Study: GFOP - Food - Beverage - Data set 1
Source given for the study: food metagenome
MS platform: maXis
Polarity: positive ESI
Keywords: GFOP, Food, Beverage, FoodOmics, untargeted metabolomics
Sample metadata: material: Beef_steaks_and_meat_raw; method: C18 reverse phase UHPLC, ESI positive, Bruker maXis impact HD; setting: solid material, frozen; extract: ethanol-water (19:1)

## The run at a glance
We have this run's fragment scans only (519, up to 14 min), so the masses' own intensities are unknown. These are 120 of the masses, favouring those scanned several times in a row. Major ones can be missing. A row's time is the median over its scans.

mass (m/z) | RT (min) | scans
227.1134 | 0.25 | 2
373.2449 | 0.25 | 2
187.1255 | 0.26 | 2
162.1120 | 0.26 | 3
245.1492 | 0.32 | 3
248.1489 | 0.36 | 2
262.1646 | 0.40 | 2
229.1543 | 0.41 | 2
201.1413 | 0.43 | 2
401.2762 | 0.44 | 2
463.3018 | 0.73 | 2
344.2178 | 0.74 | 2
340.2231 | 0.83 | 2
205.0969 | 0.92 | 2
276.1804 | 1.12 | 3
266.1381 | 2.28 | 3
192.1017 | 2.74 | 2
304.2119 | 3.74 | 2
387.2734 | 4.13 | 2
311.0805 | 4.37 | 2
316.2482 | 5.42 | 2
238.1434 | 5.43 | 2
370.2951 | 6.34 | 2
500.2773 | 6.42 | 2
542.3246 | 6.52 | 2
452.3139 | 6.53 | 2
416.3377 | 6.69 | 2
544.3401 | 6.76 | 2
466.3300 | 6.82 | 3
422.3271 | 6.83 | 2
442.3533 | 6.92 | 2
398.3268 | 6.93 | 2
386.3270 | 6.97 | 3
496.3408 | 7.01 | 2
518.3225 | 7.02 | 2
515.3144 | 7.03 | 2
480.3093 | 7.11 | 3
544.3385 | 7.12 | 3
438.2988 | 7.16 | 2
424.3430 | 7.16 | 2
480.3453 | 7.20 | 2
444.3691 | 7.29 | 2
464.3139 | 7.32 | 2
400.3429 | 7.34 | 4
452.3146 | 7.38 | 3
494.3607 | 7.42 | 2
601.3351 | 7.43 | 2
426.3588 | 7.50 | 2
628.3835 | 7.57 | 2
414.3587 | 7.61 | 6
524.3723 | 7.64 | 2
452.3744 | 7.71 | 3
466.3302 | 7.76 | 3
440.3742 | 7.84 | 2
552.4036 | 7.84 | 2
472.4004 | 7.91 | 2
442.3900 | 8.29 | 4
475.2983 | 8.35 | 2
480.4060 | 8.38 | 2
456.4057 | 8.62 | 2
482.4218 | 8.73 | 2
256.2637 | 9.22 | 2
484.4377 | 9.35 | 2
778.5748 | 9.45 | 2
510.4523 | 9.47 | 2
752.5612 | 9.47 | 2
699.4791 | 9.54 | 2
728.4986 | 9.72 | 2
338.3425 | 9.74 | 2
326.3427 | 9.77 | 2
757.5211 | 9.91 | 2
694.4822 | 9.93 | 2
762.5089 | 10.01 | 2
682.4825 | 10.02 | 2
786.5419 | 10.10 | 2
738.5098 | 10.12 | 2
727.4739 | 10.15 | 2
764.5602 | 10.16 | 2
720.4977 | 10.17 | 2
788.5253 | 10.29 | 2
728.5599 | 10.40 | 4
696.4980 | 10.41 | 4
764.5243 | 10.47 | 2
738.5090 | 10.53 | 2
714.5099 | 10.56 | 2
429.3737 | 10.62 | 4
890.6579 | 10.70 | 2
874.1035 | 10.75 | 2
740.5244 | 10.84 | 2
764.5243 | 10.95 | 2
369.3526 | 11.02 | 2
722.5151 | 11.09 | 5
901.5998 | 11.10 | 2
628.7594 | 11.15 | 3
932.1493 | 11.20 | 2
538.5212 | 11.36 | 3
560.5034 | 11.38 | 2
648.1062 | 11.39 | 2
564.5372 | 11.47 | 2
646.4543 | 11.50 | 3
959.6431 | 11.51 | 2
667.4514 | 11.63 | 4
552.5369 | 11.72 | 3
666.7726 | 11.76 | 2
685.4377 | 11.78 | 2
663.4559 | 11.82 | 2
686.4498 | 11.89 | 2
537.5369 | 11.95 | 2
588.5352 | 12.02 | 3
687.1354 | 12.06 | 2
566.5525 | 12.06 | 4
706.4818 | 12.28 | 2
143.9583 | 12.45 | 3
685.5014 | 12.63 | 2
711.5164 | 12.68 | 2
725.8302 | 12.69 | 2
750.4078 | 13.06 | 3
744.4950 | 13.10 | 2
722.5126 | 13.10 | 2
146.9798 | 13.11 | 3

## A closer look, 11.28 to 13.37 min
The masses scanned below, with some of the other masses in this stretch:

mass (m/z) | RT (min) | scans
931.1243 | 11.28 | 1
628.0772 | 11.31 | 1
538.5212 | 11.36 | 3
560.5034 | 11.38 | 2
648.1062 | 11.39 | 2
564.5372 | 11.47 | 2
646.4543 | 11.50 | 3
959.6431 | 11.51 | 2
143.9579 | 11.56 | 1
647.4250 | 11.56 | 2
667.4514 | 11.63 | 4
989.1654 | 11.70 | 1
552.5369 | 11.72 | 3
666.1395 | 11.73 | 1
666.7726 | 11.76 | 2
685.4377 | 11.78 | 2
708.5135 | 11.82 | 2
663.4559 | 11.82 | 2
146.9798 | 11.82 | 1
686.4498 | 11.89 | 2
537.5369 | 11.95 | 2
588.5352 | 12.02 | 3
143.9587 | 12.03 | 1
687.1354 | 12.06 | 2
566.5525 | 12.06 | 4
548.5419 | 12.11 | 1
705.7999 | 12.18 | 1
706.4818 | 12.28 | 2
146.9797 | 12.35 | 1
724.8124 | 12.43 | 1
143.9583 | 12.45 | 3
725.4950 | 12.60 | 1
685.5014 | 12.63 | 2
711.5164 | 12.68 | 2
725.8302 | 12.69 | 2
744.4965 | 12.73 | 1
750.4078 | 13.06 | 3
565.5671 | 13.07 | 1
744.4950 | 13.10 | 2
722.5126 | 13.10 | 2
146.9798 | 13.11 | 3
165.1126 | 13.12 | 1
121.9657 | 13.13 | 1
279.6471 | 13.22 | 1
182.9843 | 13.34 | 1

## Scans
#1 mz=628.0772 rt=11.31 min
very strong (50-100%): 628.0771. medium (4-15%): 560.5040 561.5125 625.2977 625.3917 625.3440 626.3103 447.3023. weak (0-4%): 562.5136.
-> Reads as inorganic or metal-containing ion.

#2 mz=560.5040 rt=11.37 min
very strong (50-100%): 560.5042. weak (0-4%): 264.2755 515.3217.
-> Best ion formula, uncertain: C36H66NO3+. This scan alone may not settle the call.

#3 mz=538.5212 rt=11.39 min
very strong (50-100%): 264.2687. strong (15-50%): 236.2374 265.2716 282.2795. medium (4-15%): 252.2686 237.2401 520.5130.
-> Level 3: Cer 18:1;O2/16:0 | C34H67NO3 | [M+H]+. Double-bond positions are not determined.
Peak formulas, by exact mass:
282.2795 C18H36NO+
264.2687 C18H34N+
252.2686 C17H34N+
236.2374 C16H30N+

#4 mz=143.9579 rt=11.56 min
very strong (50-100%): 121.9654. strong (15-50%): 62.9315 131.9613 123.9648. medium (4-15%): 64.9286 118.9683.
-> Reads as inorganic or metal-containing ion.

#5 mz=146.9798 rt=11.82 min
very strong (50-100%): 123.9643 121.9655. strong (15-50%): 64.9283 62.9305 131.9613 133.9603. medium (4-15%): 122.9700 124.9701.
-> Reads as inorganic or metal-containing ion.

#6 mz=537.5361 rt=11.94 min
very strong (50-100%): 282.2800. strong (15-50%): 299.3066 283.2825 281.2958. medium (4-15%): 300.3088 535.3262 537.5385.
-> Tentatively N-[2-(hexadecanoylamino)ethyl]hexadecanamide, CCCCCCCCCCCCCCCC(=O)NCCNC(=O)CCCCCCCCCCCCCCC or a related isomer (C34H68N2O2, [M+H]+).
Peak formulas, by exact mass:
537.5385 C34H69N2O2+ precursor
299.3066 C18H39N2O+
282.2800 C18H36NO+
281.2958 C18H37N2+

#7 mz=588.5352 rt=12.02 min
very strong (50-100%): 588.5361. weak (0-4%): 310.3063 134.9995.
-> Best ion formula, uncertain: C36H71NNaO3+. Another ion of the same compound would help confirm this.

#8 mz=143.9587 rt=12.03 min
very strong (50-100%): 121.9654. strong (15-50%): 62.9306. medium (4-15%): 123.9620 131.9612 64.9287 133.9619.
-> Reads as inorganic or metal-containing ion.

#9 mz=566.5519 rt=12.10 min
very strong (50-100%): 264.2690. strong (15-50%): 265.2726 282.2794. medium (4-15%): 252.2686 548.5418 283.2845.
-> Level 3: Cer 18:1;O2/18:0 | C36H71NO3 | [M+H]+.
Peak formulas, by exact mass:
548.5418 C36H70NO2+ (loss of H2O)
282.2794 C18H36NO+
264.2690 C18H34N+
252.2686 C17H34N+

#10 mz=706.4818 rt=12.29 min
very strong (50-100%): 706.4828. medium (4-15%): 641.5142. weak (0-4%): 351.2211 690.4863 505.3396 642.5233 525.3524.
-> Best ion formula, uncertain: C37H71NO9P+. The selected precursor is its M+2 isotope peak.

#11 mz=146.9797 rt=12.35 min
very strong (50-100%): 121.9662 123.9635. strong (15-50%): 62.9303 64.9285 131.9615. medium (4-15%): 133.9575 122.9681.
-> Reads as inorganic or metal-containing ion.

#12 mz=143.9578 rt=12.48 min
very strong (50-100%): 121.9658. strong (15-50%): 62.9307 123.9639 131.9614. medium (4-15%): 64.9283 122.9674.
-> Reads as inorganic or metal-containing ion.

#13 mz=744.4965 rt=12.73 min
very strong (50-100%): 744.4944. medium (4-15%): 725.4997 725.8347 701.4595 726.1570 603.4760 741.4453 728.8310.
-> Best ion formula, uncertain: C43H71NO7P+.

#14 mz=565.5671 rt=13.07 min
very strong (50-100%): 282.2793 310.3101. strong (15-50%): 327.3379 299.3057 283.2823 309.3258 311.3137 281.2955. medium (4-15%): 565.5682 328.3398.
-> Tentatively N-[2-(hexadecanoylamino)ethyl]octadecanamide, CCCCCCCCCCCCCCCCCC(=O)NCCNC(=O)CCCCCCCCCCCCCCC or a related isomer (C36H72N2O2, [M+H]+).
Peak formulas, by exact mass:
565.5682 C36H73N2O2+ precursor
327.3379 C20H43N2O+
310.3101 C20H40NO+
309.3258 C20H41N2+
299.3057 C18H39N2O+
282.2793 C18H36NO+
281.2955 C18H37N2+

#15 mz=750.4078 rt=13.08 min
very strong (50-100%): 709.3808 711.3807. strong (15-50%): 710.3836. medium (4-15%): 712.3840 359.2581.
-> Ranked ion formulas (unconfirmed): C39H60NO13+ 0.19. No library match.

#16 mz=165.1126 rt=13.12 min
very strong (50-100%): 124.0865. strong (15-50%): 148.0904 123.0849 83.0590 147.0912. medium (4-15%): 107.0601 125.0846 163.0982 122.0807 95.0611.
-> Best ion formula, uncertain: C8H13N4+.
Peak formulas, by exact mass:
124.0865 C6H10N3+ (loss of C2H3N)
107.0601 C6H7N2+ (loss of C2H6N2)
95.0611 C5H7N2+ (loss of C3H6N2)
83.0590 C4H7N2+ (loss of C4H6N2)

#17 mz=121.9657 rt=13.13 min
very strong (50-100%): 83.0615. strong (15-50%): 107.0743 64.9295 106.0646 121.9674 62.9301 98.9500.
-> Reads as inorganic or metal-containing ion. This scan alone may not settle the call.

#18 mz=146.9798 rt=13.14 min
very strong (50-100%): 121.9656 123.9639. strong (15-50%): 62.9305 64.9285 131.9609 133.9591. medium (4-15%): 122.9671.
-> Reads as inorganic or metal-containing ion.

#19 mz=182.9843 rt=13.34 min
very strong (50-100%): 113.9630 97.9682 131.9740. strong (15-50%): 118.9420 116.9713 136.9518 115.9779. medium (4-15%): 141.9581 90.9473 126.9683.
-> Reads as inorganic or metal-containing ion.

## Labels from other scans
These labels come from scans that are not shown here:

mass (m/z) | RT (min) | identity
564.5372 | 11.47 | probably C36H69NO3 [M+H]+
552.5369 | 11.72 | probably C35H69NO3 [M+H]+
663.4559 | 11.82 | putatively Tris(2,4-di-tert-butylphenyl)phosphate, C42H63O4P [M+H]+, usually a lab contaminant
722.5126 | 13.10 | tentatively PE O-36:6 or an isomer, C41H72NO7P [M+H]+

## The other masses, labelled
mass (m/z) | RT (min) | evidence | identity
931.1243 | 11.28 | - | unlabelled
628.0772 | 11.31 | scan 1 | probably an inorganic or metal-containing ion
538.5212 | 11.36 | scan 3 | Cer 18:1;O2/16:0, C34H67NO3 [M+H]+
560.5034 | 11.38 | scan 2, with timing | tentatively C36H66NO3+, though it may just be [M+Na]+ of the molecule that gives 538.5212 (Cer 18:1;O2/16:0)
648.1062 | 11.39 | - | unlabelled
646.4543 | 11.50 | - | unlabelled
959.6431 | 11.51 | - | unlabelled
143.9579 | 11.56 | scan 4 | probably an inorganic or metal-containing ion
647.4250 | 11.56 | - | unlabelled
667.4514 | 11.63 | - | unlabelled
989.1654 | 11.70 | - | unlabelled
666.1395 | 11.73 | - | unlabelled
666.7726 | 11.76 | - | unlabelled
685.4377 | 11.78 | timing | probably [M+Na]+ of the molecule that gives 663.4559 (putatively Tris(2,4-di-tert-butylphenyl)phosphate), usually a lab contaminant
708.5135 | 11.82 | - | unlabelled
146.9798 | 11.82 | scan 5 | probably an inorganic or metal-containing ion
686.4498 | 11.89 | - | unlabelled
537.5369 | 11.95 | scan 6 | tentatively N-[2-(hexadecanoylamino)ethyl]hexadecanamide or an isomer, C34H68N2O2 [M+H]+, usually a lab contaminant
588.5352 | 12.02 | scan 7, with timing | probably [M+Na]+ of the molecule that gives 566.5525 (Cer 18:1;O2/18:0)
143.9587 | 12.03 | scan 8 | probably an inorganic or metal-containing ion
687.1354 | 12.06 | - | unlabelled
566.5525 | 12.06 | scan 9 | Cer 18:1;O2/18:0, C36H71NO3 [M+H]+
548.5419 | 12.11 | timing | probably [M+H-H2O]+ of the molecule that gives 566.5525 (Cer 18:1;O2/18:0)
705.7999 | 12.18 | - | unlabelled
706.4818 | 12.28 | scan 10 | perhaps an isotope peak of C37H71NO9P+
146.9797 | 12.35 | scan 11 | probably an inorganic or metal-containing ion
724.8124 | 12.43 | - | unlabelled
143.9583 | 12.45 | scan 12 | probably an inorganic or metal-containing ion
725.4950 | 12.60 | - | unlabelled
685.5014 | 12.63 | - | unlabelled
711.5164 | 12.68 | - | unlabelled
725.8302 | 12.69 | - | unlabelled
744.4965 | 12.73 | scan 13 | tentatively C43H71NO7P+
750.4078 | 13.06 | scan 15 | unlabelled
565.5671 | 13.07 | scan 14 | tentatively N-[2-(hexadecanoylamino)ethyl]octadecanamide or an isomer, C36H72N2O2 [M+H]+, usually a lab contaminant
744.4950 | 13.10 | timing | probably [M+Na]+ of the molecule that gives 722.5126 (tentatively PE O-36:6 or an isomer)
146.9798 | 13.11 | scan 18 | probably an inorganic or metal-containing ion
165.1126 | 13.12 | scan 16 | tentatively C8H13N4+
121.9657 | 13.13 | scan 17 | probably an inorganic or metal-containing ion
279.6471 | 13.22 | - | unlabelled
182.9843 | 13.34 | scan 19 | probably an inorganic or metal-containing ion

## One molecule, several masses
- At 11.82 min, 2 masses probably come from one molecule, putatively Tris(2,4-di-tert-butylphenyl)phosphate (C42H63O4P), usually a lab contaminant: 663.4559 [M+H]+ and 685.4377 [M+Na]+.
- At 12.06 min, 3 masses probably come from one molecule, Cer 18:1;O2/18:0 (C36H71NO3): 566.5525 [M+H]+, 588.5352 [M+Na]+ and 548.5419 [M+H-H2O]+.
- At 13.10 min, 2 masses probably come from one molecule, tentatively PE O-36:6 or an isomer (C41H72NO7P): 722.5126 [M+H]+ and 744.4950 [M+Na]+.